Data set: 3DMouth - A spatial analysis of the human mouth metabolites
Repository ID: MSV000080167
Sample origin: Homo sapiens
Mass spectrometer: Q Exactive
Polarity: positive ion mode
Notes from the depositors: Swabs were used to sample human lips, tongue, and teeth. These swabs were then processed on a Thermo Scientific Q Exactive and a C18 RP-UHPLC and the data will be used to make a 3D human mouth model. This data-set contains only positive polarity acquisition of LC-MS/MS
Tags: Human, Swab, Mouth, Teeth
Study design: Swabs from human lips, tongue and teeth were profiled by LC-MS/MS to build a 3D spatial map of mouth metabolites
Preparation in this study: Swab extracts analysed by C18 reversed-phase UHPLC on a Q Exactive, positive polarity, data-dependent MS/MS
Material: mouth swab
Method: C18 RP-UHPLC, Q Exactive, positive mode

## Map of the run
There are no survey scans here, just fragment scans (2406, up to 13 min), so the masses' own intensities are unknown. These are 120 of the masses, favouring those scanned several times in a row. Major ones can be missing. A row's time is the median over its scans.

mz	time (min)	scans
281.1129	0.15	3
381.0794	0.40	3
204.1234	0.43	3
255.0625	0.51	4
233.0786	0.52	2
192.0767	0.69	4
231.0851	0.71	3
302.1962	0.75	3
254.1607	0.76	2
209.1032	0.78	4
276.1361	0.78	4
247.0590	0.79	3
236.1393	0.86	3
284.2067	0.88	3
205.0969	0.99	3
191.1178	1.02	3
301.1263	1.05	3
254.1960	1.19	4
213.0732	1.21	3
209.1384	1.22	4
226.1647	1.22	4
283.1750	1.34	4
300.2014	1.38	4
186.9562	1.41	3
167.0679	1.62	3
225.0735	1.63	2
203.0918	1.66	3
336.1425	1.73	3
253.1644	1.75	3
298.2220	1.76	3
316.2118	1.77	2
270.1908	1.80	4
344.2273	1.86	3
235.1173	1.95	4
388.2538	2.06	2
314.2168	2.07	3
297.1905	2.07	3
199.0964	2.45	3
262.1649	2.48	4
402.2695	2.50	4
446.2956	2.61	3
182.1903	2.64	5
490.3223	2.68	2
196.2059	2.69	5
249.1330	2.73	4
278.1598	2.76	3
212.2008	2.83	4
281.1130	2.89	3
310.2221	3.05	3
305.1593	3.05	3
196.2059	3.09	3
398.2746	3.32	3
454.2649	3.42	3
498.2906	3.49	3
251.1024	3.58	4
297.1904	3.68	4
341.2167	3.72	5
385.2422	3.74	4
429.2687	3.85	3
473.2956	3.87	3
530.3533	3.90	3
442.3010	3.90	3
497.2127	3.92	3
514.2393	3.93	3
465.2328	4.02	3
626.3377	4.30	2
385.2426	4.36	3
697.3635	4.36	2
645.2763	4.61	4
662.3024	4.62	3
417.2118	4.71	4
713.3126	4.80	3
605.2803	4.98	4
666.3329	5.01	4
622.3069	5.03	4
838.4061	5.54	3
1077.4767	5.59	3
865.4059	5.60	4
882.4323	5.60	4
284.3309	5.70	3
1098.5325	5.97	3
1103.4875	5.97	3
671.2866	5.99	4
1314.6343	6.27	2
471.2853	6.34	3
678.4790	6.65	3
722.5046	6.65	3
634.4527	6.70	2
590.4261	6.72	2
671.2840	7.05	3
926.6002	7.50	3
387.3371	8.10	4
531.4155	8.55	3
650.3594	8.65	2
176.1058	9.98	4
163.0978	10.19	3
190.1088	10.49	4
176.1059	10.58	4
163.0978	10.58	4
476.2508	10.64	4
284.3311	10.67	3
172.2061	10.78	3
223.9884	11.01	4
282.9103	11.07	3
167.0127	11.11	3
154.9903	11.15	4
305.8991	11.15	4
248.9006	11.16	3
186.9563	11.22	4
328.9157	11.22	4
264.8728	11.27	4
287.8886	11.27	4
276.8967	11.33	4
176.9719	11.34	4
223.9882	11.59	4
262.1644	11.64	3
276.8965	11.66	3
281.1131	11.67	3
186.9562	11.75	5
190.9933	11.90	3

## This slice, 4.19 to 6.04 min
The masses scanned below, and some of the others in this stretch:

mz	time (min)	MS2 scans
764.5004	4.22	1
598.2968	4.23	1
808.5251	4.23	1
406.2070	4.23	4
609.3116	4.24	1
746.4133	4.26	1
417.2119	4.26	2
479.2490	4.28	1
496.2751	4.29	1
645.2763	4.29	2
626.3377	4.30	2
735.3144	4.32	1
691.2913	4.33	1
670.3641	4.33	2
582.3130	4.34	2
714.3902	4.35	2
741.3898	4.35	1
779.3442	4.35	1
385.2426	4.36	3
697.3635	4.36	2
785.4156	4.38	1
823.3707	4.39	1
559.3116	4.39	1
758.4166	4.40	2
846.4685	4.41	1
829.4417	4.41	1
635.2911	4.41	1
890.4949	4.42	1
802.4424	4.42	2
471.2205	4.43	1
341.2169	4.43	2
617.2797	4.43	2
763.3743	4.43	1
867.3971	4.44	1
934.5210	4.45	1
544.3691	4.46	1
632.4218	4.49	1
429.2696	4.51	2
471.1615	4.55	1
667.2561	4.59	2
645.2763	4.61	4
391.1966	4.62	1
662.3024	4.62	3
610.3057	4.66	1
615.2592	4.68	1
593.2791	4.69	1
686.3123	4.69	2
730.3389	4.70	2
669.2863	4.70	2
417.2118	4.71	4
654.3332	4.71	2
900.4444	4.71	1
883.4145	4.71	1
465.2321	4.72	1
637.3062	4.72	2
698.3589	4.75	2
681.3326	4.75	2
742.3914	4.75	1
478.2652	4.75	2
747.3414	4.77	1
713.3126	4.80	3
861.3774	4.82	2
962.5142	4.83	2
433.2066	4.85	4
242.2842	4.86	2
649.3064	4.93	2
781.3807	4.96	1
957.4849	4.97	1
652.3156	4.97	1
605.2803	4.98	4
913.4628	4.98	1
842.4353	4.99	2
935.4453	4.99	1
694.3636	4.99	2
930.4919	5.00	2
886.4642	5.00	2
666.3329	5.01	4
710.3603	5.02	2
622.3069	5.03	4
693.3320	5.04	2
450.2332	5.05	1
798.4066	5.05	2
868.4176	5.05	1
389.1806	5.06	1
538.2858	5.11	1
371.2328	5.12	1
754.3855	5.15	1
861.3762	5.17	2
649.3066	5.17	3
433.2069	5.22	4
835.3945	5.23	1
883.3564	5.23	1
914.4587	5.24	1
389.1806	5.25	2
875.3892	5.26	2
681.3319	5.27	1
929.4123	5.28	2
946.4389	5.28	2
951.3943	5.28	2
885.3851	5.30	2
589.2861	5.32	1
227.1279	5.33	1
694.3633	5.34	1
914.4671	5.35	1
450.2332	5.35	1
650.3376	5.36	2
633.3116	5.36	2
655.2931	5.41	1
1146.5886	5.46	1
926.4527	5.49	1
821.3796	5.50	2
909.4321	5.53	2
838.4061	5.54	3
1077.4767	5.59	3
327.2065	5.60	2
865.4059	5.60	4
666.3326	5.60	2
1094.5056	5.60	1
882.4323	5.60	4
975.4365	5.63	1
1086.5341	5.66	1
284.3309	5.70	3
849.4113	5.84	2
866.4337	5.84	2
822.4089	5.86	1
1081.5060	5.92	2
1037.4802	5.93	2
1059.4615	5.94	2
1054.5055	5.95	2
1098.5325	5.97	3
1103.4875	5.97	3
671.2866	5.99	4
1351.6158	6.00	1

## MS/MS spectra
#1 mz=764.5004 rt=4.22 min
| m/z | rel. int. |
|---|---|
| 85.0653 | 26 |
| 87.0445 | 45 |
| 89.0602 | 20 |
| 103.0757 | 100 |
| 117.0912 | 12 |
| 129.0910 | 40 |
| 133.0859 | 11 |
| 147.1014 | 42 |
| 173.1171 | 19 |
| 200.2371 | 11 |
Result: Ion C35H74NO16+, likely [M+NH4]+ of C35H70O16; structure open.
Fragment ions:
- 85.0653 C5H9O+
- 87.0445 C4H7O2+
- 89.0602 C4H9O2+
- 103.0757 C5H11O2+
- 117.0912 C6H13O2+
- 129.0910 C7H13O2+
- 133.0859 C6H13O3+
- 147.1014 C7H15O3+
- 173.1171 C9H17O3+
- 200.2371 C13H30N+

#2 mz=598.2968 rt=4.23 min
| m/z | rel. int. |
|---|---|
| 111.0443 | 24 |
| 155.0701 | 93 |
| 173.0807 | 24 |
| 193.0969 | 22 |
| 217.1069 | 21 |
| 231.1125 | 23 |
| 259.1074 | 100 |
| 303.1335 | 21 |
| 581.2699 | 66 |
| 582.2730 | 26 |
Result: Best ion formula, uncertain: C28H44N3O11+.
Fragment ions:
- 111.0443 C6H7O2+
- 193.0969 C10H13N2O2+
- 217.1069 C10H17O5+
- 231.1125 C13H15N2O2+
- 259.1074 C14H15N2O3+
- 303.1335 C16H19N2O4+
- 581.2699 C28H41N2O11+ (NH3 lost)

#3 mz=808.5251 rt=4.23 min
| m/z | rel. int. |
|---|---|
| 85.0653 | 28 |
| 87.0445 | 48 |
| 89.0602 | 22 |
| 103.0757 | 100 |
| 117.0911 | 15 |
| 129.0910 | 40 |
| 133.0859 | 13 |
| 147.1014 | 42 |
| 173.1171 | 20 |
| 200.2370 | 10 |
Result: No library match. Formula: undetermined. Low-mass fragments fit 89.0602 C4H9O2+, 87.0445 C4H7O2+. Possible markers: 89.0602 (polyethylene glycol unit).

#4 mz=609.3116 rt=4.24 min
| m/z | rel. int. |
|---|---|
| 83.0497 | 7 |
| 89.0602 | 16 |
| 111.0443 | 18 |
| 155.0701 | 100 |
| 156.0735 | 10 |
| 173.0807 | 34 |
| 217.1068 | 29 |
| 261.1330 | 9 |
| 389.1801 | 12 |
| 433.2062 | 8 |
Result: Best ion formula, uncertain: C28H49O14+.
Fragment ions:
- 83.0497 C5H7O+
- 89.0602 C4H9O2+
- 111.0443 C6H7O2+
- 217.1068 C10H17O5+
- 261.1330 C12H21O6+
- 389.1801 C18H29O9+
- 433.2062 C20H33O10+ (C8H16O4 lost)

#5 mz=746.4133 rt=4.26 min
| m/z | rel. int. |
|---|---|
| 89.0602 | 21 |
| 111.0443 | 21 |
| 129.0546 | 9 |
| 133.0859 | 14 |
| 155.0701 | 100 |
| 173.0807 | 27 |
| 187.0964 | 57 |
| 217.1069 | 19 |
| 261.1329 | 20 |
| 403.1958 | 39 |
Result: Ion C33H64NO17+, likely [M+NH4]+ of C33H60O17; structure open.
Fragment ions:
- 89.0602 C4H9O2+
- 111.0443 C6H7O2+
- 129.0546 C6H9O3+
- 133.0859 C6H13O3+
- 187.0964 C9H15O4+
- 217.1069 C10H17O5+
- 261.1329 C12H21O6+
- 403.1958 C19H31O9+

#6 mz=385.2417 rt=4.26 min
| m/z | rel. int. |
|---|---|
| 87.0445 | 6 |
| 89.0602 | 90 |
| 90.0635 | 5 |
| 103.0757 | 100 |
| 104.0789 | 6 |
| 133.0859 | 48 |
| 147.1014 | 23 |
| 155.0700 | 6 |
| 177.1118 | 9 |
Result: [M+H]+ of C17H36O9; best candidate, uncertain: COCCOCCOCCOCCOCCOCCOCCOCCO.
Fragment ions:
- 87.0445 C4H7O2+
- 89.0602 C4H9O2+
- 103.0757 C5H11O2+
- 133.0859 C6H13O3+
- 147.1014 C7H15O3+
- 177.1118 C8H17O4+
Ranked candidates for C17H36O9 [M+H]+:
- COCCOCCOCCOCCOCCOCCOCCOCCO, p=0.53
- none of these, p=0.47

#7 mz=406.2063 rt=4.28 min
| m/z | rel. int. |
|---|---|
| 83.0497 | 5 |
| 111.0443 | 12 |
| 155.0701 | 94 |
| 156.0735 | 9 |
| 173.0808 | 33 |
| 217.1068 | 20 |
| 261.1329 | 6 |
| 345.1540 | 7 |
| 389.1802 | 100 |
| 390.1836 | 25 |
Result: [M+NH4]+ of C18H28O9; a weak lead is 1,4,7,14,17-pentaoxacyclotricosane-8,13,18,23-tetrone, O=C1CCCCC(=O)OCCOC(=O)CCCCC(=O)OCCOCCO1 or something close to it.
Fragment ions:
- 83.0497 C5H7O+
- 111.0443 C6H7O2+
- 217.1068 C10H17O5+ (C8H15NO4 lost)
- 261.1329 C12H21O6+ (C6H11NO3 lost)
- 345.1540 C16H25O8+ (C2H7NO lost)
- 389.1802 C18H29O9+ (NH3 lost)
Ranked candidates for C18H28O9 [M+NH4]+:
- 1,4,7,14,17-pentaoxacyclotricosane-8,13,18,23-tetrone, O=C1CCCCC(=O)OCCOC(=O)CCCCC(=O)OCCOCCO1, p=0.36
- none of these, p=0.64

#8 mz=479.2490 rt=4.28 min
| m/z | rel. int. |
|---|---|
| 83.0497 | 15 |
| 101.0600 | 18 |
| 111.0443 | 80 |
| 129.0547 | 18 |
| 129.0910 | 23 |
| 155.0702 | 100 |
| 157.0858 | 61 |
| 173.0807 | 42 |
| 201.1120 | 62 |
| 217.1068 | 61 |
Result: Ion C22H39O11+, likely [M+H]+ of C22H38O11; structure open.
Fragment ions:
- 83.0497 C5H7O+
- 101.0600 C5H9O2+
- 111.0443 C6H7O2+
- 129.0547 C6H9O3+
- 129.0910 C7H13O2+
- 157.0858 C8H13O3+
- 201.1120 C10H17O4+
- 217.1068 C10H17O5+
Ranked candidates for C22H38O11 [M+H]+:
- CCOC(=O)CCCCC(=O)OCCOCCOCCOC(=O)CCCCC(=O)OCCO (in silico), p=0.07
- CCOC(=O)CCCCC(=O)OCCOCCOC(=O)CCCCC(=O)OCCOCCO (in silico), p=0.03
- none of these, p=0.90

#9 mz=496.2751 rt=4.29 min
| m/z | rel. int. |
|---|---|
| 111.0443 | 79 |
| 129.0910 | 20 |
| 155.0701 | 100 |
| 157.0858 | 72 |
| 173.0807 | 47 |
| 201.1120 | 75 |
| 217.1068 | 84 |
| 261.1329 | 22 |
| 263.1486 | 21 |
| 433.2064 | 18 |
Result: Comes out with scan 8, and together they fit one molecule, C22H38O11, as [M+H]+ there and [M+NH4]+ here. The ion is then C22H42NO11+.
Fragment ions:
- 111.0443 C6H7O2+
- 129.0910 C7H13O2+
- 157.0858 C8H13O3+
- 201.1120 C10H17O4+
- 217.1068 C10H17O5+
- 261.1329 C12H21O6+
- 263.1486 C12H23O6+
- 433.2064 C20H33O10+

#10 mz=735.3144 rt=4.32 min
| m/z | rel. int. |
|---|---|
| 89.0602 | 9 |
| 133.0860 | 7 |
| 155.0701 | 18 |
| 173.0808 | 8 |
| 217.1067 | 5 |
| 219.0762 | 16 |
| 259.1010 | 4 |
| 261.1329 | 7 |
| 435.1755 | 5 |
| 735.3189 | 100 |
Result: Best ion formula, uncertain: C32H56KO16+. This ion alone may not settle the call.
Fragment ions:
- 89.0602 C4H9O2+
- 133.0860 C6H13O3+
- 217.1067 C10H17O5+
- 259.1010 C8H19O9+
- 261.1329 C12H21O6+
- 735.3189 C32H56KO16+ precursor

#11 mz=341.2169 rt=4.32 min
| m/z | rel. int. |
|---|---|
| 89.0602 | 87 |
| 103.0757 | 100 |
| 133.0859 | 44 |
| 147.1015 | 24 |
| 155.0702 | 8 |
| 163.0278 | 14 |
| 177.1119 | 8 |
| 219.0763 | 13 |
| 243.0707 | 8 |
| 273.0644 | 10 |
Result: [M+H]+ of C15H32O8; a weak lead is COCCOCCOCCOCCOCCOCCOCCO or something close to it. Class: Organooxygen compounds.
Fragment ions:
- 89.0602 C4H9O2+
- 103.0757 C5H11O2+
- 133.0859 C6H13O3+
- 147.1015 C7H15O3+ (C8H18O5 lost)
- 177.1119 C8H17O4+ (C7H16O4 lost)
Ranked candidates for C15H32O8 [M+H]+:
- COCCOCCOCCOCCOCCOCCOCCO, p=0.49
- none of these, p=0.51

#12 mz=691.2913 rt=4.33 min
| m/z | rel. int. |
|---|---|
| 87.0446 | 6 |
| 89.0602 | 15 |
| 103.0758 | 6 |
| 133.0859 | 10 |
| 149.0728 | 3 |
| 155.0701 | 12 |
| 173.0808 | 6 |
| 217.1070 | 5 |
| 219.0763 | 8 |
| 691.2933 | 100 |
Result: Best ion formula, uncertain: C30H52KO15+. This ion alone may not settle the call.
Fragment ions:
- 87.0446 C4H7O2+
- 89.0602 C4H9O2+
- 103.0758 C5H11O2+
- 133.0859 C6H13O3+
- 149.0728 C8H14K+
- 217.1070 C10H17O5+
- 691.2933 C30H52KO15+ precursor

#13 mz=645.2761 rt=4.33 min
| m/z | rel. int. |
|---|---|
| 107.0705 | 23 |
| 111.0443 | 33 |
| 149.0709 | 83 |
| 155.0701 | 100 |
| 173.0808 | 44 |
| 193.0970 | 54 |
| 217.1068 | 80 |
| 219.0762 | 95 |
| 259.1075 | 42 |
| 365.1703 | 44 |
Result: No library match. Formula: undetermined. Low-mass fragments fit 107.0705 C4H11O3+.

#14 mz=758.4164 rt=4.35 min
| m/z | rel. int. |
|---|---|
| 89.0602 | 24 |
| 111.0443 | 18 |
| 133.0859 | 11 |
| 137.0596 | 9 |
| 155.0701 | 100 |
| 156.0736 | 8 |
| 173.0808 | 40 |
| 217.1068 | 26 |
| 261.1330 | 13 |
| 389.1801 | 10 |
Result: Best ion formula, uncertain: C34H64NO17+.
Fragment ions:
- 89.0602 C4H9O2+
- 111.0443 C6H7O2+
- 133.0859 C6H13O3+
- 137.0596 C8H9O2+
- 217.1068 C10H17O5+
- 261.1330 C12H21O6+
- 389.1801 C18H29O9+

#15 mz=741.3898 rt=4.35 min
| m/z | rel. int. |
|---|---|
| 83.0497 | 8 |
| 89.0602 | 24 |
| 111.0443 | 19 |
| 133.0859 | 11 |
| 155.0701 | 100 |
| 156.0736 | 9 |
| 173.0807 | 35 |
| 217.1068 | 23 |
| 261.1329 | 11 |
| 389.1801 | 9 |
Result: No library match. Formula candidates: C34H61O17+, score 0.20. Low-mass fragments fit 89.0602 C4H9O2+. Possible markers: 89.0602 (polyethylene glycol unit).

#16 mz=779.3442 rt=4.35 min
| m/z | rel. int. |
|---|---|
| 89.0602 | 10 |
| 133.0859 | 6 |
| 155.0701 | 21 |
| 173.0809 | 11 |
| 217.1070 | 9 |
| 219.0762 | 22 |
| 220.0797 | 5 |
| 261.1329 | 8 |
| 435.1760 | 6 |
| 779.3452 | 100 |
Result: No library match. Formula: undetermined. Low-mass fragments fit 89.0602 C4H9O2+. Possible markers: 89.0602 (polyethylene glycol unit).

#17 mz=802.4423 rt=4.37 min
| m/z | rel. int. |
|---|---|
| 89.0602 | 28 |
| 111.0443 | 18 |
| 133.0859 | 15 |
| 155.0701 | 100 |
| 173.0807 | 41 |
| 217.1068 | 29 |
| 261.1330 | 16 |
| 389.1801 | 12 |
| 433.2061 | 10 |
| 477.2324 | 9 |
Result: Best ion formula, uncertain: C36H68NO18+.
Fragment ions:
- 89.0602 C4H9O2+
- 111.0443 C6H7O2+
- 133.0859 C6H13O3+
- 217.1068 C10H17O5+
- 261.1330 C12H21O6+
- 389.1801 C18H29O9+
- 477.2324 C22H37O11+

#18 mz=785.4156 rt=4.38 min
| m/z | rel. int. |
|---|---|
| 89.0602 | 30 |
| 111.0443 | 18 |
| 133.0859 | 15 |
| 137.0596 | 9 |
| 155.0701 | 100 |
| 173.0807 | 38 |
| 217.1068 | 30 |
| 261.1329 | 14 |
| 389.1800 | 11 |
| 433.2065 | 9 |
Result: Best ion formula, uncertain: C36H65O18+. This ion alone may not settle the call.
Fragment ions:
- 89.0602 C4H9O2+
- 111.0443 C6H7O2+
- 133.0859 C6H13O3+
- 137.0596 C8H9O2+
- 217.1068 C10H17O5+
- 261.1329 C12H21O6+
- 389.1800 C18H29O9+
- 433.2065 C20H33O10+

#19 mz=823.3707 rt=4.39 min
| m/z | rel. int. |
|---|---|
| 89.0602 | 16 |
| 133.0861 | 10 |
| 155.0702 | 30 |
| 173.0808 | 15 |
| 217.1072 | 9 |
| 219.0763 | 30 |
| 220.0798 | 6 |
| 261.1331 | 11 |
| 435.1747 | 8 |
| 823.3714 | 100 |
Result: Best ion formula, uncertain: C36H64KO18+. This ion alone may not settle the call.
Fragment ions:
- 89.0602 C4H9O2+
- 133.0861 C6H13O3+
- 217.1072 C10H17O5+
- 261.1331 C12H21O6+
- 823.3714 C36H64KO18+ precursor

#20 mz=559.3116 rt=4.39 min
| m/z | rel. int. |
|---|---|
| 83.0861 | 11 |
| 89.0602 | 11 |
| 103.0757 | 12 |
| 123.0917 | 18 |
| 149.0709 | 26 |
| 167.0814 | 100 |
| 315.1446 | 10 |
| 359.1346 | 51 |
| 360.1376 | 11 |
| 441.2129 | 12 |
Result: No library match. Formula: undetermined. Low-mass fragments fit 89.0602 C4H9O2+, 83.0861 C6H11+.

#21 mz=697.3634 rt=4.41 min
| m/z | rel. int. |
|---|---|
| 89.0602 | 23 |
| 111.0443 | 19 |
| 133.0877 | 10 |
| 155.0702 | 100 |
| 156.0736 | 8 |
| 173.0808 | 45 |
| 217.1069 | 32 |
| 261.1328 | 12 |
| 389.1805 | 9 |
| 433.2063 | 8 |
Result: Best ion formula, uncertain: C32H57O16+. This ion alone may not settle the call.
Fragment ions:
- 89.0602 C4H9O2+
- 111.0443 C6H7O2+
- 133.0877 C6H13O3+
- 217.1069 C10H17O5+
- 261.1328 C12H21O6+
- 389.1805 C18H29O9+
- 433.2063 C20H33O10+

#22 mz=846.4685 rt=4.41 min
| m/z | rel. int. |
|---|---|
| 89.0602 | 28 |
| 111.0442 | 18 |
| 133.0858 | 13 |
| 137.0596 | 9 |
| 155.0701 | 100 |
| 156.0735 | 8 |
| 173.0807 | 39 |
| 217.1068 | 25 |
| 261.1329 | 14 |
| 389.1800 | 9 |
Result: Best ion formula, uncertain: C38H72NO19+.
Fragment ions:
- 89.0602 C4H9O2+
- 111.0442 C6H7O2+
- 133.0858 C6H13O3+
- 137.0596 C8H9O2+
- 217.1068 C10H17O5+
- 261.1329 C12H21O6+
- 389.1800 C18H29O9+

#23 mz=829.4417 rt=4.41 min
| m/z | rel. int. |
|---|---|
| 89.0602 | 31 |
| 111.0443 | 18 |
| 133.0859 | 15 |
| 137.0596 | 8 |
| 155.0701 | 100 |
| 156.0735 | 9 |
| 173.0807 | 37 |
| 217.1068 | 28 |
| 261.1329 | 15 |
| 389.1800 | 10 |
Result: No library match. Formula: undetermined. Low-mass fragments fit 89.0602 C4H9O2+. Possible markers: 89.0602 (polyethylene glycol unit).

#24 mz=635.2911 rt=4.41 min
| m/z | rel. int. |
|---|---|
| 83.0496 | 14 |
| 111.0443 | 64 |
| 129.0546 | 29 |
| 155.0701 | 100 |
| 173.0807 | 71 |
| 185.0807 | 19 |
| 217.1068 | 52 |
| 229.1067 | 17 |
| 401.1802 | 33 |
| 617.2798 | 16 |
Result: Ion C29H47O15+, likely [M+H]+ of C29H46O15; structure open.
Fragment ions:
- 83.0496 C5H7O+
- 111.0443 C6H7O2+
- 129.0546 C6H9O3+
- 185.0807 C9H13O4+
- 217.1068 C10H17O5+
- 229.1067 C11H17O5+
- 401.1802 C19H29O9+
- 617.2798 C29H45O14+ (H2O lost)

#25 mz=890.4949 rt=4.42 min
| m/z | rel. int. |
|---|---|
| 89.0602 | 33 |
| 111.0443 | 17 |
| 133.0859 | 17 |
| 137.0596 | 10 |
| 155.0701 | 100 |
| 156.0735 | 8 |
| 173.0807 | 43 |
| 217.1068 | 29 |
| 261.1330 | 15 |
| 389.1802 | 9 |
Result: Best ion formula, uncertain: C40H76NO20+.
Fragment ions:
- 89.0602 C4H9O2+
- 111.0443 C6H7O2+
- 133.0859 C6H13O3+
- 137.0596 C8H9O2+
- 217.1068 C10H17O5+
- 261.1330 C12H21O6+
- 389.1802 C18H29O9+

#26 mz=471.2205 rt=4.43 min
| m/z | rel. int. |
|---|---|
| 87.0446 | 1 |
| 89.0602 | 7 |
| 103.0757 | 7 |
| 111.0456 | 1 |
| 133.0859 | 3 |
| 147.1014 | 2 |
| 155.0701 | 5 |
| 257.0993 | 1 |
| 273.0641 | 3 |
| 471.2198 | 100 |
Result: Ion C21H36NaO10+, likely [M+Na]+ of C21H36O10; structure open. Class: Carboxylic acids and derivatives. This ion alone may not settle the call.
Fragment ions:
- 87.0446 C4H7O2+
- 89.0602 C4H9O2+
- 103.0757 C5H11O2+
- 111.0456 C6H7O2+
- 133.0859 C6H13O3+
- 147.1014 C7H15O3+
- 257.0993 C10H18NaO6+
- 471.2198 C21H36NaO10+ precursor

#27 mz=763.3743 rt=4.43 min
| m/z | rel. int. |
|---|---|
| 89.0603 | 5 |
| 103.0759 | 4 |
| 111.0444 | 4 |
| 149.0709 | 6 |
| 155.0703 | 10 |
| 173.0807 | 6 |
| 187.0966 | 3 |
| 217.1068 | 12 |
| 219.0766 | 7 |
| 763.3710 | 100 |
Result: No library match. Formula: undetermined. Low-mass fragments fit 89.0603 C4H9O2+. Possible markers: 89.0603 (polyethylene glycol unit).

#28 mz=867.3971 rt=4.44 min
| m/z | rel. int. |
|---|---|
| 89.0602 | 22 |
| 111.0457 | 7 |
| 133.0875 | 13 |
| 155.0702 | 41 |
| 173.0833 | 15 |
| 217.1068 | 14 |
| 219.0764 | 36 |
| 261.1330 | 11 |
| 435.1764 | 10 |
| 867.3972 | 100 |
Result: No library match. Formula: undetermined. Low-mass fragments fit 111.0457 C6H7O2+, 89.0602 C4H9O2+. Possible markers: 89.0602 (polyethylene glycol unit).

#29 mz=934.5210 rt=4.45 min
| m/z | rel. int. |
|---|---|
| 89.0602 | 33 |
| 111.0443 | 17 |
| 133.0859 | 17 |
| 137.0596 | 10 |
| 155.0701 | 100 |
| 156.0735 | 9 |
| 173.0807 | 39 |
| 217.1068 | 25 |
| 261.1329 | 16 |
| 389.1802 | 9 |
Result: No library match. Formula: undetermined. Low-mass fragments fit 89.0602 C4H9O2+. Possible markers: 89.0602 (polyethylene glycol unit).

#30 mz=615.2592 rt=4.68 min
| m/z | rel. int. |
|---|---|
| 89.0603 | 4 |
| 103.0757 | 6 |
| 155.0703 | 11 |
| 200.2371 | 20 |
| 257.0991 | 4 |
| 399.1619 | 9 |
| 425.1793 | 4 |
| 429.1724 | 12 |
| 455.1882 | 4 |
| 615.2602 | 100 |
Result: Ion C27H44NaO14+, likely [M+Na]+ of C27H44O14; structure open. This ion alone may not settle the call.
Fragment ions:
- 89.0603 C4H9O2+
- 103.0757 C5H11O2+
- 399.1619 C17H28NaO9+
- 429.1724 C18H30NaO10+ (C9H14O4 lost)
- 455.1882 C20H32NaO10+ (C7H12O4 lost)
- 615.2602 C27H44NaO14+ precursor

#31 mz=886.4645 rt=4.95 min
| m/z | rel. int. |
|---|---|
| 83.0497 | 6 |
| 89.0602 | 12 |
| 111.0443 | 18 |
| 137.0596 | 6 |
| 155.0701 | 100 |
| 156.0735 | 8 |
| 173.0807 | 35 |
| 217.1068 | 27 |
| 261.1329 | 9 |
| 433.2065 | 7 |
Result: Best ion formula, uncertain: C40H72NO20+.
Fragment ions:
- 83.0497 C5H7O+
- 89.0602 C4H9O2+
- 111.0443 C6H7O2+
- 137.0596 C8H9O2+
- 217.1068 C10H17O5+
- 261.1329 C12H21O6+
- 433.2065 C20H33O10+

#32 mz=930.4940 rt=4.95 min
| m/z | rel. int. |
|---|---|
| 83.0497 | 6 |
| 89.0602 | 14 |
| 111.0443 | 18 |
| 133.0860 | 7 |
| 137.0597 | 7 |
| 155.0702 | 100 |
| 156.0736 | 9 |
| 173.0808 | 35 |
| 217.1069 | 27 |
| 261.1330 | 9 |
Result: Best ion formula, uncertain: C42H76NO21+.
Fragment ions:
- 83.0497 C5H7O+
- 89.0602 C4H9O2+
- 111.0443 C6H7O2+
- 133.0860 C6H13O3+
- 137.0597 C8H9O2+
- 217.1069 C10H17O5+
- 261.1330 C12H21O6+

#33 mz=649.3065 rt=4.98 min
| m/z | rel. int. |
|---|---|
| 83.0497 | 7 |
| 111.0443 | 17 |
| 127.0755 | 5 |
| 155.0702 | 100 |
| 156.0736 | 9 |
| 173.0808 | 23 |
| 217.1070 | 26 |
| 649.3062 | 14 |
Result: Best ion formula, uncertain: C30H49O15+.
Fragment ions:
- 83.0497 C5H7O+
- 111.0443 C6H7O2+
- 127.0755 C7H11O2+
- 217.1070 C10H17O5+
- 649.3062 C30H49O15+ precursor
Ranked candidates for C30H48O15 [M+H]+:
- O=C1CCCCC(=O)OCCOCCOC(=O)CCCCC(=O)OCCOCCOC(=O)CCCCC(=O)OCCOCCO1 (in silico), p=0.22
- none of these, p=0.78

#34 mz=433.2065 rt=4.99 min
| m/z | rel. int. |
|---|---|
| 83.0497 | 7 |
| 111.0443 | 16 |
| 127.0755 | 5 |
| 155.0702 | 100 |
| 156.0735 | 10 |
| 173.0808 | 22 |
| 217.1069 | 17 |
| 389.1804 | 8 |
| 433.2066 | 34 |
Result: [M+H]+ of C20H32O10; best candidate, uncertain: 1,4,7,14,17,20-hexaoxacyclohexacosane-8,13,21,26-tetrone, O=C1CCCCC(=O)OCCOCCOC(=O)CCCCC(=O)OCCOCCO1.
Fragment ions:
- 83.0497 C5H7O+
- 111.0443 C6H7O2+
- 127.0755 C7H11O2+
- 217.1069 C10H17O5+
- 389.1804 C18H29O9+ (C2H4O lost)
- 433.2066 C20H33O10+ precursor
Ranked candidates for C20H32O10 [M+H]+:
- 1,4,7,14,17,20-hexaoxacyclohexacosane-8,13,21,26-tetrone, O=C1CCCCC(=O)OCCOCCOC(=O)CCCCC(=O)OCCOCCO1, p=0.67
- none of these, p=0.33

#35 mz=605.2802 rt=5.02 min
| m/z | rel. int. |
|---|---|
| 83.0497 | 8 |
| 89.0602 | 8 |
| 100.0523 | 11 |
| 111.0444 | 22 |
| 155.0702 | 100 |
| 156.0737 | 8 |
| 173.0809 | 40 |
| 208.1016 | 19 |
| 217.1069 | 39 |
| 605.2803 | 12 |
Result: Ion C28H45O14+, likely [M+H]+ of C28H44O14; structure open.
Fragment ions:
- 83.0497 C5H7O+
- 89.0602 C4H9O2+
- 111.0444 C6H7O2+
- 217.1069 C10H17O5+
- 605.2803 C28H45O14+ precursor

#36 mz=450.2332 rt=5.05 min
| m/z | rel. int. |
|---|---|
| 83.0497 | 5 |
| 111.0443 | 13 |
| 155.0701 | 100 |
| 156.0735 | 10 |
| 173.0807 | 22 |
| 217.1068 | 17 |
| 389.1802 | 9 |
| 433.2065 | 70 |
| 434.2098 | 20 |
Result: Likely 1,4,7,14,17,20-hexaoxacyclohexacosane-8,13,21,26-tetrone, O=C1CCCCC(=O)OCCOCCOC(=O)CCCCC(=O)OCCOCCO1 (C20H32O10, [M+NH4]+).
Fragment ions:
- 83.0497 C5H7O+
- 111.0443 C6H7O2+
- 217.1068 C10H17O5+
- 389.1802 C18H29O9+ (C2H7NO lost)
- 433.2065 C20H33O10+ (NH3 lost)
Ranked candidates for C20H32O10 [M+NH4]+:
- 1,4,7,14,17,20-hexaoxacyclohexacosane-8,13,21,26-tetrone, O=C1CCCCC(=O)OCCOCCOC(=O)CCCCC(=O)OCCOCCO1, p=0.74
- none of these, p=0.26

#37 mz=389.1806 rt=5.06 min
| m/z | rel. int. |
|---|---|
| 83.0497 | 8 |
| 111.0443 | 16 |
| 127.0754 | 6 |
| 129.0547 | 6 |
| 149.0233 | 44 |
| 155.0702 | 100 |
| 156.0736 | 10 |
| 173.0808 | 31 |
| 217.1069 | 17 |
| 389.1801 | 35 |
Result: [M+H]+ of C18H28O9; best candidate, uncertain: 1,4,7,14,17-pentaoxacyclotricosane-8,13,18,23-tetrone, O=C1CCCCC(=O)OCCOC(=O)CCCCC(=O)OCCOCCO1.
Fragment ions:
- 83.0497 C5H7O+
- 111.0443 C6H7O2+
- 127.0754 C7H11O2+
- 129.0547 C6H9O3+
- 149.0233 C8H5O3+
- 217.1069 C10H17O5+ (C8H12O4 lost)
- 389.1801 C18H29O9+ precursor
Ranked candidates for C18H28O9 [M+H]+:
- 1,4,7,14,17-pentaoxacyclotricosane-8,13,18,23-tetrone, O=C1CCCCC(=O)OCCOC(=O)CCCCC(=O)OCCOCCO1, p=0.65
- none of these, p=0.35

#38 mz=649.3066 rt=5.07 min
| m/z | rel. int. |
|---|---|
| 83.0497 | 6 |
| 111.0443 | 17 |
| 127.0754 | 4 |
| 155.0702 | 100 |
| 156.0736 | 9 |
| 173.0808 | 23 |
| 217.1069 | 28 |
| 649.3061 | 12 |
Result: Best ion formula, uncertain: C30H49O15+.
Fragment ions:
- 83.0497 C5H7O+
- 111.0443 C6H7O2+
- 127.0754 C7H11O2+
- 217.1069 C10H17O5+
- 649.3061 C30H49O15+ precursor
Ranked candidates for C30H48O15 [M+H]+:
- O=C1CCCCC(=O)OCCOCCOC(=O)CCCCC(=O)OCCOCCOC(=O)CCCCC(=O)OCCOCCO1 (in silico), p=0.22
- none of these, p=0.78

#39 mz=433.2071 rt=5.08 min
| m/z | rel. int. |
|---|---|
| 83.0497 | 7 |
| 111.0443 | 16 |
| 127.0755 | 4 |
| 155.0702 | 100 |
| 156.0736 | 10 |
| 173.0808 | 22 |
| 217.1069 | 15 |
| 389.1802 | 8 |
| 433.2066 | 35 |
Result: [M+H]+ of C20H32O10; best candidate, uncertain: 1,4,7,14,17,20-hexaoxacyclohexacosane-8,13,21,26-tetrone, O=C1CCCCC(=O)OCCOCCOC(=O)CCCCC(=O)OCCOCCO1.
Fragment ions:
- 83.0497 C5H7O+
- 111.0443 C6H7O2+
- 127.0755 C7H11O2+
- 217.1069 C10H17O5+
- 389.1802 C18H29O9+ (C2H4O lost)
- 433.2066 C20H33O10+ precursor
Ranked candidates for C20H32O10 [M+H]+:
- 1,4,7,14,17,20-hexaoxacyclohexacosane-8,13,21,26-tetrone, O=C1CCCCC(=O)OCCOCCOC(=O)CCCCC(=O)OCCOCCO1, p=0.67
- none of these, p=0.33

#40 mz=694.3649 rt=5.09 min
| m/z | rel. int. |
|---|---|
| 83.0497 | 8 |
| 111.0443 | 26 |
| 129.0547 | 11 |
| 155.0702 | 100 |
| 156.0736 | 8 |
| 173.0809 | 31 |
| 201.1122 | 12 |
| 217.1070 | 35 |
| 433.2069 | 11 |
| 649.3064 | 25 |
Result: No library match. Formula candidates: C32H56NO15+, score 0.23. Precursor loses C2H7N to 649.3064.

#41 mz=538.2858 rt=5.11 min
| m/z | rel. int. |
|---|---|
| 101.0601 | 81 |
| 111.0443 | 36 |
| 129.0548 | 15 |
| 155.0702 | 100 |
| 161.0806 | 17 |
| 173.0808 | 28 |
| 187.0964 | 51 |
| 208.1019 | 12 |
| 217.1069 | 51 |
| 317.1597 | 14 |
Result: Best ion formula, uncertain: C24H44NO12+.
Fragment ions:
- 101.0601 C5H9O2+
- 111.0443 C6H7O2+
- 129.0548 C6H9O3+
- 161.0806 C7H13O4+
- 187.0964 C9H15O4+
- 217.1069 C10H17O5+
- 317.1597 C15H25O7+

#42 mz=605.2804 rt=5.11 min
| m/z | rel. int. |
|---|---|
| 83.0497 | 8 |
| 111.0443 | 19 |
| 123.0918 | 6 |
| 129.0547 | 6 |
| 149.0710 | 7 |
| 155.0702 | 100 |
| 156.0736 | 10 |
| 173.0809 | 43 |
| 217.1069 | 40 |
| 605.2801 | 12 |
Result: Ion C28H45O14+, likely [M+H]+ of C28H44O14; structure open.
Fragment ions:
- 83.0497 C5H7O+
- 111.0443 C6H7O2+
- 129.0547 C6H9O3+
- 217.1069 C10H17O5+
- 605.2801 C28H45O14+ precursor

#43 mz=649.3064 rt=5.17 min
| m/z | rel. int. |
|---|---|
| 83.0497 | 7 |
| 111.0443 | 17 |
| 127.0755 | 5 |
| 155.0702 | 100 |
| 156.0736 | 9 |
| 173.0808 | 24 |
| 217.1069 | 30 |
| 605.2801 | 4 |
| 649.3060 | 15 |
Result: Best ion formula, uncertain: C30H49O15+.
Fragment ions:
- 83.0497 C5H7O+
- 111.0443 C6H7O2+
- 127.0755 C7H11O2+
- 217.1069 C10H17O5+
- 605.2801 C28H45O14+ (C2H4O lost)
- 649.3060 C30H49O15+ precursor
Ranked candidates for C30H48O15 [M+H]+:
- O=C1CCCCC(=O)OCCOCCOC(=O)CCCCC(=O)OCCOCCOC(=O)CCCCC(=O)OCCOCCO1 (in silico), p=0.22
- none of these, p=0.78

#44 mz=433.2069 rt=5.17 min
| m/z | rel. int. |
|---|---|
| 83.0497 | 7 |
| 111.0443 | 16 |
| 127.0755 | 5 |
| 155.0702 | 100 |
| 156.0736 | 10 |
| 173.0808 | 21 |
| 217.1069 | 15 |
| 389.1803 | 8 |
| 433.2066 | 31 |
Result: [M+H]+ of C20H32O10; best candidate, uncertain: 1,4,7,14,17,20-hexaoxacyclohexacosane-8,13,21,26-tetrone, O=C1CCCCC(=O)OCCOCCOC(=O)CCCCC(=O)OCCOCCO1. Class: Carboxylic acids and derivatives.
Fragment ions:
- 83.0497 C5H7O+
- 111.0443 C6H7O2+
- 127.0755 C7H11O2+
- 217.1069 C10H17O5+
- 389.1803 C18H29O9+ (C2H4O lost)
- 433.2066 C20H33O10+ precursor
Ranked candidates for C20H32O10 [M+H]+:
- 1,4,7,14,17,20-hexaoxacyclohexacosane-8,13,21,26-tetrone, O=C1CCCCC(=O)OCCOCCOC(=O)CCCCC(=O)OCCOCCO1, p=0.67
- none of these, p=0.33

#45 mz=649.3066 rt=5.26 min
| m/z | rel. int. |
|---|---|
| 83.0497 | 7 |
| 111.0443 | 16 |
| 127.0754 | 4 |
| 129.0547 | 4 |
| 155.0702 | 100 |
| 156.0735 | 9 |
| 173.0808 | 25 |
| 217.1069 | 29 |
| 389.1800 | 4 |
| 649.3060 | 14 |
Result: Best ion formula, uncertain: C30H49O15+.
Fragment ions:
- 83.0497 C5H7O+
- 111.0443 C6H7O2+
- 127.0754 C7H11O2+
- 129.0547 C6H9O3+
- 217.1069 C10H17O5+
- 389.1800 C18H29O9+
- 649.3060 C30H49O15+ precursor
Ranked candidates for C30H48O15 [M+H]+:
- O=C1CCCCC(=O)OCCOCCOC(=O)CCCCC(=O)OCCOCCOC(=O)CCCCC(=O)OCCOCCO1 (in silico), p=0.22
- none of these, p=0.78

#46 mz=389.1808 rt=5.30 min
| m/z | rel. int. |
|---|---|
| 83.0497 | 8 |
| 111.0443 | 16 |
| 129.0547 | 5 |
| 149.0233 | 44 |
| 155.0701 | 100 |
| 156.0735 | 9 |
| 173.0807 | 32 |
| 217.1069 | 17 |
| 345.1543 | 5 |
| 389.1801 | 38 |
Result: Best ion formula, uncertain: C18H29O9+. May be an in-source fragment.
Fragment ions:
- 83.0497 C5H7O+
- 111.0443 C6H7O2+
- 129.0547 C6H9O3+
- 149.0233 C8H5O3+
- 217.1069 C10H17O5+ (C8H12O4 lost)
- 345.1543 C16H25O8+ (C2H4O lost)
- 389.1801 C18H29O9+ precursor

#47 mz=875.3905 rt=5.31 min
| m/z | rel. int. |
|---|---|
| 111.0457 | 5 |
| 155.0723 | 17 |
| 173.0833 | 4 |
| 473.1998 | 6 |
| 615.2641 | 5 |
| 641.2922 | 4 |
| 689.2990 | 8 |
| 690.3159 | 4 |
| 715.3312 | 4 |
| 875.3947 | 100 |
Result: Ion C39H64NaO20+, likely [M+Na]+ of C39H64O20; structure open. This ion alone may not settle the call.
Fragment ions:
- 111.0457 C6H7O2+
- 641.2922 C24H49O19+
- 875.3947 C39H64NaO20+ precursor

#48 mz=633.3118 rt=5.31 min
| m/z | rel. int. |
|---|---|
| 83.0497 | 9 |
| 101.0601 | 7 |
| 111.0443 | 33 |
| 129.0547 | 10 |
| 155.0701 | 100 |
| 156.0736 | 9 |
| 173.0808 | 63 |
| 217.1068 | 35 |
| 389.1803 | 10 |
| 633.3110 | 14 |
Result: Best ion formula, uncertain: C30H49O14+.
Fragment ions:
- 83.0497 C5H7O+
- 101.0601 C5H9O2+
- 111.0443 C6H7O2+
- 129.0547 C6H9O3+
- 217.1068 C10H17O5+
- 389.1803 C18H29O9+
- 633.3110 C30H49O14+ precursor

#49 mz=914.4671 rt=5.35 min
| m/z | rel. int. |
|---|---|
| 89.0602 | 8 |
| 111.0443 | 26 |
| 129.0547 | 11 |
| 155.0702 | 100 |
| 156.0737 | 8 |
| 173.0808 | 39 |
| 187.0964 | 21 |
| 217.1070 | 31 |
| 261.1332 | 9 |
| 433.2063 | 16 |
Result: Best ion formula, uncertain: C41H72NO21+. A better scan would help confirm this.
Fragment ions:
- 89.0602 C4H9O2+
- 111.0443 C6H7O2+
- 129.0547 C6H9O3+
- 187.0964 C9H15O4+
- 217.1070 C10H17O5+
- 261.1332 C12H21O6+
- 433.2063 C20H33O10+

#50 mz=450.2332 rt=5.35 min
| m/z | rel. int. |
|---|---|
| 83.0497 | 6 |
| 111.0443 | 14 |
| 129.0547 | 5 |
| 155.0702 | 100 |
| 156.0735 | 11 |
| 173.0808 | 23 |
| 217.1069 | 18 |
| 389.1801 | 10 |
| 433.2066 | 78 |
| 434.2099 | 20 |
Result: Likely 1,4,7,14,17,20-hexaoxacyclohexacosane-8,13,21,26-tetrone, O=C1CCCCC(=O)OCCOCCOC(=O)CCCCC(=O)OCCOCCO1 (C20H32O10, [M+NH4]+).
Fragment ions:
- 83.0497 C5H7O+
- 111.0443 C6H7O2+
- 129.0547 C6H9O3+
- 217.1069 C10H17O5+
- 389.1801 C18H29O9+ (C2H7NO lost)
- 433.2066 C20H33O10+ (NH3 lost)
Ranked candidates for C20H32O10 [M+NH4]+:
- 1,4,7,14,17,20-hexaoxacyclohexacosane-8,13,21,26-tetrone, O=C1CCCCC(=O)OCCOCCOC(=O)CCCCC(=O)OCCOCCO1, p=0.74
- none of these, p=0.26

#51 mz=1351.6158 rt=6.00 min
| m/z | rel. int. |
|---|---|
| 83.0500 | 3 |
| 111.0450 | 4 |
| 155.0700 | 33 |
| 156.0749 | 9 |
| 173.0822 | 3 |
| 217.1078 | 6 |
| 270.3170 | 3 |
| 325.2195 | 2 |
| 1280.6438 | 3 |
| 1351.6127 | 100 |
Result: Best ion formula, uncertain: C63H99O31+.
Fragment ions:
- 83.0500 C5H7O+
- 111.0450 C6H7O2+
- 217.1078 C10H17O5+
- 325.2195 C22H29O2+
- 1351.6127 C63H99O31+ precursor
Ranked candidates for C63H98O31 [M+H]+:
- CC(=O)OC1C(C)OC(OC(=O)C23CCC(C)(C)CC2C2=CCC4C5(C)CC(O)C(OC6OC(CO)C(O)C(O)C6O)C(C)(C(=O)O)C5CCC4(C)C2(CO)CC3)C(OC2OC(C)C(OC3OCC(OC4OC(CO)C(O)C(O)C4O)C(O)C3O)C(O)C2O)C1OC(C)=O, p=0.14
- CC(=O)OC1C(C)OC(OC(=O)C23CCC(C)(C)CC2C2=CCC4C5(C)CC(O)C(OC6OC(CO)C(O)C(O)C6OC6OC(CO)C(O)C(O)C6O)C(C)(C(=O)O)C5CCC4(C)C2(CO)CC3)C(OC2OC(C)C(OC3OCC(O)C(O)C3O)C(O)C2O)C1OC(C)=O, p=0.05
- none of these, p=0.81

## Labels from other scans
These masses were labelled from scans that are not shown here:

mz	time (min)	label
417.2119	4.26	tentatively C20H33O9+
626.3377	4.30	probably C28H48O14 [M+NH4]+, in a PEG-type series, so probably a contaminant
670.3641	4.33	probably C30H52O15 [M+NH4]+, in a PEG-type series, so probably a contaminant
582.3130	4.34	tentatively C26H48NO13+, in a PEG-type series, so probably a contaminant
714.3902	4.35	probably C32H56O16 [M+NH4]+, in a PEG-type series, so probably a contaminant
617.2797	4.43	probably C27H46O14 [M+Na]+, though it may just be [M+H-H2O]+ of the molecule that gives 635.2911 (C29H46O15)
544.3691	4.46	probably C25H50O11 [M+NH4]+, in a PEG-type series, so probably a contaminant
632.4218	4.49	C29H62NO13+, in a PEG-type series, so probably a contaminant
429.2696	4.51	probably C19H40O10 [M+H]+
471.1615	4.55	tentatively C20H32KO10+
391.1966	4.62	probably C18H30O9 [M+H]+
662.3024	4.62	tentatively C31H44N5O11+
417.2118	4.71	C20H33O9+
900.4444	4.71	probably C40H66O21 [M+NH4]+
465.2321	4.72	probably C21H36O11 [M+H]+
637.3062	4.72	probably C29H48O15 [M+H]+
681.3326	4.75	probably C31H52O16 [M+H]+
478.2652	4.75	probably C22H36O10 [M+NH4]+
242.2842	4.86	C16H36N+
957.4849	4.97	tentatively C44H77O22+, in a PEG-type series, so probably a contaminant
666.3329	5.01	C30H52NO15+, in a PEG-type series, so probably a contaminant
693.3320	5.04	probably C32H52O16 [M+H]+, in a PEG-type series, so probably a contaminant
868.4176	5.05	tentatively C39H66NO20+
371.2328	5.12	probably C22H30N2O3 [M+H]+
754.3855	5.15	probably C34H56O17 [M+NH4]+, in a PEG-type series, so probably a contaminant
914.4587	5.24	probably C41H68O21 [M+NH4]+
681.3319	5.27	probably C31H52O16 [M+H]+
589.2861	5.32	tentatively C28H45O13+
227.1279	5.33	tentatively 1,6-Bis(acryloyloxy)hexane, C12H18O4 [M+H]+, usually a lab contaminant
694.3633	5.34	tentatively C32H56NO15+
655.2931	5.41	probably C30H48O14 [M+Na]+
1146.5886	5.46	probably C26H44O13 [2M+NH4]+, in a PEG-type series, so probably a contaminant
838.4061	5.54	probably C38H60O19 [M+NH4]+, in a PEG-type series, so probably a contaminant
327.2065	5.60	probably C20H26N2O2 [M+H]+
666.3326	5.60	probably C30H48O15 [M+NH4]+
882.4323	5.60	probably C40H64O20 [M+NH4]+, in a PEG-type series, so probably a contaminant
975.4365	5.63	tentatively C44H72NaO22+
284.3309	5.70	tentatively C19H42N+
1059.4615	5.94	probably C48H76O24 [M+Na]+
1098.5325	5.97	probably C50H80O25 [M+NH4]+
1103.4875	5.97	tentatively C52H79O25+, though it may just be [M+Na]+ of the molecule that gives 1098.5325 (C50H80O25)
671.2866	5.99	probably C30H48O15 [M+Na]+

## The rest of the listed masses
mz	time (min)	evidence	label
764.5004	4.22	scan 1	probably C35H70O16 [M+NH4]+, in a PEG-type series, so probably a contaminant
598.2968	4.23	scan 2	tentatively C28H44N3O11+
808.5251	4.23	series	probably an ethoxylated polymer, in a series with steps of C2H4O
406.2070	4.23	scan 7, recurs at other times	tentatively 1,4,7,14,17-pentaoxacyclotricosane-8,13,18,23-tetrone or an isomer, C18H28O9 [M+NH4]+, usually a lab contaminant (perhaps background, or a peak's tail)
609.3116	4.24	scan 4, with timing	probably [M+H]+ of the molecule that gives 626.3377 (C28H48O14), in a PEG-type series, so probably a contaminant
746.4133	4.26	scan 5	probably C33H60O17 [M+NH4]+
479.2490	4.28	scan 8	probably C22H38O11 [M+H]+
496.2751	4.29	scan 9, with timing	probably [M+NH4]+ of the molecule that gives 479.2490 (C22H38O11)
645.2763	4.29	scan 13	no label
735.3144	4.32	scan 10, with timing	probably [M+K]+ of the molecule that gives 714.3902 (C32H56O16), in a PEG-type series, so probably a contaminant
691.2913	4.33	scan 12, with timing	probably [M+K]+ of the molecule that gives 670.3641 (C30H52O15), in a PEG-type series, so probably a contaminant
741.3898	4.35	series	probably an ethoxylated polymer, in a series with steps of C2H4O
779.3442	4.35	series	probably an ethoxylated polymer, in a series with steps of C2H4O
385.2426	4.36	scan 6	tentatively COCCOCCOCCOCCOCCOCCOCCOCCO, C17H36O9 [M+H]+, usually a lab contaminant
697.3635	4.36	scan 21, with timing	probably [M+H]+ of the molecule that gives 714.3902 (C32H56O16), in a PEG-type series, so probably a contaminant
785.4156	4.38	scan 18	tentatively C36H65O18+, in a PEG-type series, so probably a contaminant
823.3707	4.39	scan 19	tentatively C36H64KO18+, in a PEG-type series, so probably a contaminant
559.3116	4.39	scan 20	no label
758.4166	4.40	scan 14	tentatively C34H64NO17+, in a PEG-type series, so probably a contaminant
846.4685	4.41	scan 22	tentatively C38H72NO19+, in a PEG-type series, so probably a contaminant
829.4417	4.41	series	probably an ethoxylated polymer, in a series with steps of C2H4O
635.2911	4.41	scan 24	probably C29H46O15 [M+H]+
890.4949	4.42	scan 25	tentatively C40H76NO20+, in a PEG-type series, so probably a contaminant
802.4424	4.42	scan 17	tentatively C36H68NO18+, in a PEG-type series, so probably a contaminant
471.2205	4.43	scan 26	probably C21H36O10 [M+Na]+
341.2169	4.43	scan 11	tentatively COCCOCCOCCOCCOCCOCCOCCO or an isomer, C15H32O8 [M+H]+, usually a lab contaminant
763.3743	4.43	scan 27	no label
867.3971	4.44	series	probably an ethoxylated polymer, in a series with steps of C2H4O
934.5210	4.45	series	probably an ethoxylated polymer, in a series with steps of C2H4O
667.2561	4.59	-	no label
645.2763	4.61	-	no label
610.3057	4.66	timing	probably [M+NH4]+ of the molecule that gives 615.2592 (C27H44O14)
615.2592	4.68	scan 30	probably C27H44O14 [M+Na]+
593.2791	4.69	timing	probably [M+H]+ of the molecule that gives 615.2592 (C27H44O14)
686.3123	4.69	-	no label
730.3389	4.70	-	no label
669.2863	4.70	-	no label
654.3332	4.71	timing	probably [M+NH4]+ of the molecule that gives 637.3062 (C29H48O15)
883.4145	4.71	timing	probably [M+H]+ of the molecule that gives 900.4444 (C40H66O21)
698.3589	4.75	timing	probably [M+NH4]+ of the molecule that gives 681.3326 (C31H52O16)
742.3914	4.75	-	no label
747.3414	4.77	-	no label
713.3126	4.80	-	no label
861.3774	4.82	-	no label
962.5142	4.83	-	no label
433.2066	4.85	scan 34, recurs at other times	tentatively 1,4,7,14,17,20-hexaoxacyclohexacosane-8,13,21,26-tetrone, C20H32O10 [M+H]+, usually a lab contaminant (perhaps background, or a peak's tail)
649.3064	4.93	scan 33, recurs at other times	tentatively C30H49O15+ (perhaps background, or a peak's tail)
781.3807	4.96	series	probably an ethoxylated polymer, in a series with steps of C2H4O
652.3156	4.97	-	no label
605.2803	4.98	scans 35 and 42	probably C28H44O14 [M+H]+
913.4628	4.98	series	probably an ethoxylated polymer, in a series with steps of C2H4O
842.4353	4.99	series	probably an ethoxylated polymer, in a series with steps of C2H4O
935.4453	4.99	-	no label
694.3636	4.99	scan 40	no label
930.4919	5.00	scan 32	tentatively C42H76NO21+, in a PEG-type series, so probably a contaminant
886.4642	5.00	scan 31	tentatively C40H72NO20+, in a PEG-type series, so probably a contaminant
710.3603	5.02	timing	probably [M+NH4]+ of the molecule that gives 693.3320 (C32H52O16), in a PEG-type series, so probably a contaminant
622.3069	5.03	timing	probably [M+NH4]+ of the molecule that gives 605.2803 (C28H44O14)
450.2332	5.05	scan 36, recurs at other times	likely 1,4,7,14,17,20-hexaoxacyclohexacosane-8,13,21,26-tetrone, C20H32O10 [M+NH4]+, usually a lab contaminant (perhaps background, or a peak's tail)
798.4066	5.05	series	probably an ethoxylated polymer, in a series with steps of C2H4O
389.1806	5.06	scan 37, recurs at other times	tentatively 1,4,7,14,17-pentaoxacyclotricosane-8,13,18,23-tetrone, C18H28O9 [M+H]+, usually a lab contaminant (perhaps background, or a peak's tail)
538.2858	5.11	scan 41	tentatively C24H44NO12+
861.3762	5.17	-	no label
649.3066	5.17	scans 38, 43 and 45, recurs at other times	tentatively C30H49O15+ (perhaps background, or a peak's tail)
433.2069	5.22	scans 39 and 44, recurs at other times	tentatively 1,4,7,14,17,20-hexaoxacyclohexacosane-8,13,21,26-tetrone, C20H32O10 [M+H]+, usually a lab contaminant (perhaps background, or a peak's tail)
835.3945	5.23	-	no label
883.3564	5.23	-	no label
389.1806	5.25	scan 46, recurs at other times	tentatively C18H29O9+ (perhaps background, or a peak's tail)
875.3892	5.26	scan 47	probably C39H64O20 [M+Na]+
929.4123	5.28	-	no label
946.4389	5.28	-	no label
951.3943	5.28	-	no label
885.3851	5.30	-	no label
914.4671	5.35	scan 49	tentatively C41H72NO21+
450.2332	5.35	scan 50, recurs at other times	likely 1,4,7,14,17,20-hexaoxacyclohexacosane-8,13,21,26-tetrone, C20H32O10 [M+NH4]+, usually a lab contaminant (perhaps background, or a peak's tail)
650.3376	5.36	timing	probably [M+NH4]+ of the molecule that gives 655.2931 (C30H48O14)
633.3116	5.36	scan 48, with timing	probably [M+H]+ of the molecule that gives 655.2931 (C30H48O14)
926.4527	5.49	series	probably an ethoxylated polymer, in a series with steps of C2H4O
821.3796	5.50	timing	probably [M+H]+ of the molecule that gives 838.4061 (C38H60O19), in a PEG-type series, so probably a contaminant
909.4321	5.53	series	probably an ethoxylated polymer, in a series with steps of C2H4O
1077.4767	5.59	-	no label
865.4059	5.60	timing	probably [M+H]+ of the molecule that gives 882.4323 (C40H64O20), in a PEG-type series, so probably a contaminant
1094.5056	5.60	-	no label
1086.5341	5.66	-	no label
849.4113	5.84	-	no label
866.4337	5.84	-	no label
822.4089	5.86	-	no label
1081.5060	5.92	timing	probably [M+H]+ of the molecule that gives 1098.5325 (C50H80O25)
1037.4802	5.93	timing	probably [M+H]+ of the molecule that gives 1059.4615 (C48H76O24)
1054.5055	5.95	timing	probably [M+NH4]+ of the molecule that gives 1059.4615 (C48H76O24)
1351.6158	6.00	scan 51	tentatively C63H99O31+

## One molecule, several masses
- At 4.28 min, 2 masses probably come from one molecule, C22H38O11: 479.2490 [M+H]+ and 496.2751 [M+NH4]+.
- At 4.30 min, 2 masses probably come from one molecule, C28H48O14, in a PEG-type series, so probably a contaminant: 626.3377 [M+NH4]+ and 609.3116 [M+H]+.
- At 4.33 min, 2 masses probably come from one molecule, C30H52O15, in a PEG-type series, so probably a contaminant: 670.3641 [M+NH4]+ and 691.2913 [M+K]+.
- At 4.35 min, 3 masses probably come from one molecule, C32H56O16, in a PEG-type series, so probably a contaminant: 714.3902 [M+NH4]+, 697.3635 [M+H]+ and 735.3144 [M+K]+.
- At 4.68 min, 3 masses probably come from one molecule, C27H44O14: 615.2592 [M+Na]+, 593.2791 [M+H]+ and 610.3057 [M+NH4]+.
- At 4.71 min, 2 masses probably come from one molecule, C40H66O21: 900.4444 [M+NH4]+ and 883.4145 [M+H]+.
- At 4.72 min, 2 masses probably come from one molecule, C29H48O15: 637.3062 [M+H]+ and 654.3332 [M+NH4]+.
- At 4.75 min, 2 masses probably come from one molecule, C31H52O16: 681.3326 [M+H]+ and 698.3589 [M+NH4]+.
- At 4.98 min, 2 masses probably come from one molecule, C28H44O14: 605.2803 [M+H]+ and 622.3069 [M+NH4]+.
- At 5.04 min, 2 masses probably come from one molecule, C32H52O16, in a PEG-type series, so probably a contaminant: 693.3320 [M+H]+ and 710.3603 [M+NH4]+.
- At 5.41 min, 3 masses probably come from one molecule, C30H48O14: 655.2931 [M+Na]+, 633.3116 [M+H]+ and 650.3376 [M+NH4]+.
- At 5.54 min, 2 masses probably come from one molecule, C38H60O19, in a PEG-type series, so probably a contaminant: 838.4061 [M+NH4]+ and 821.3796 [M+H]+.
- At 5.60 min, 2 masses probably come from one molecule, C40H64O20, in a PEG-type series, so probably a contaminant: 882.4323 [M+NH4]+ and 865.4059 [M+H]+.
- At 5.94 min, 3 masses probably come from one molecule, C48H76O24: 1059.4615 [M+Na]+, 1037.4802 [M+H]+ and 1054.5055 [M+NH4]+.
- At 5.97 min, 2 masses probably come from one molecule, C50H80O25: 1098.5325 [M+NH4]+ and 1081.5060 [M+H]+.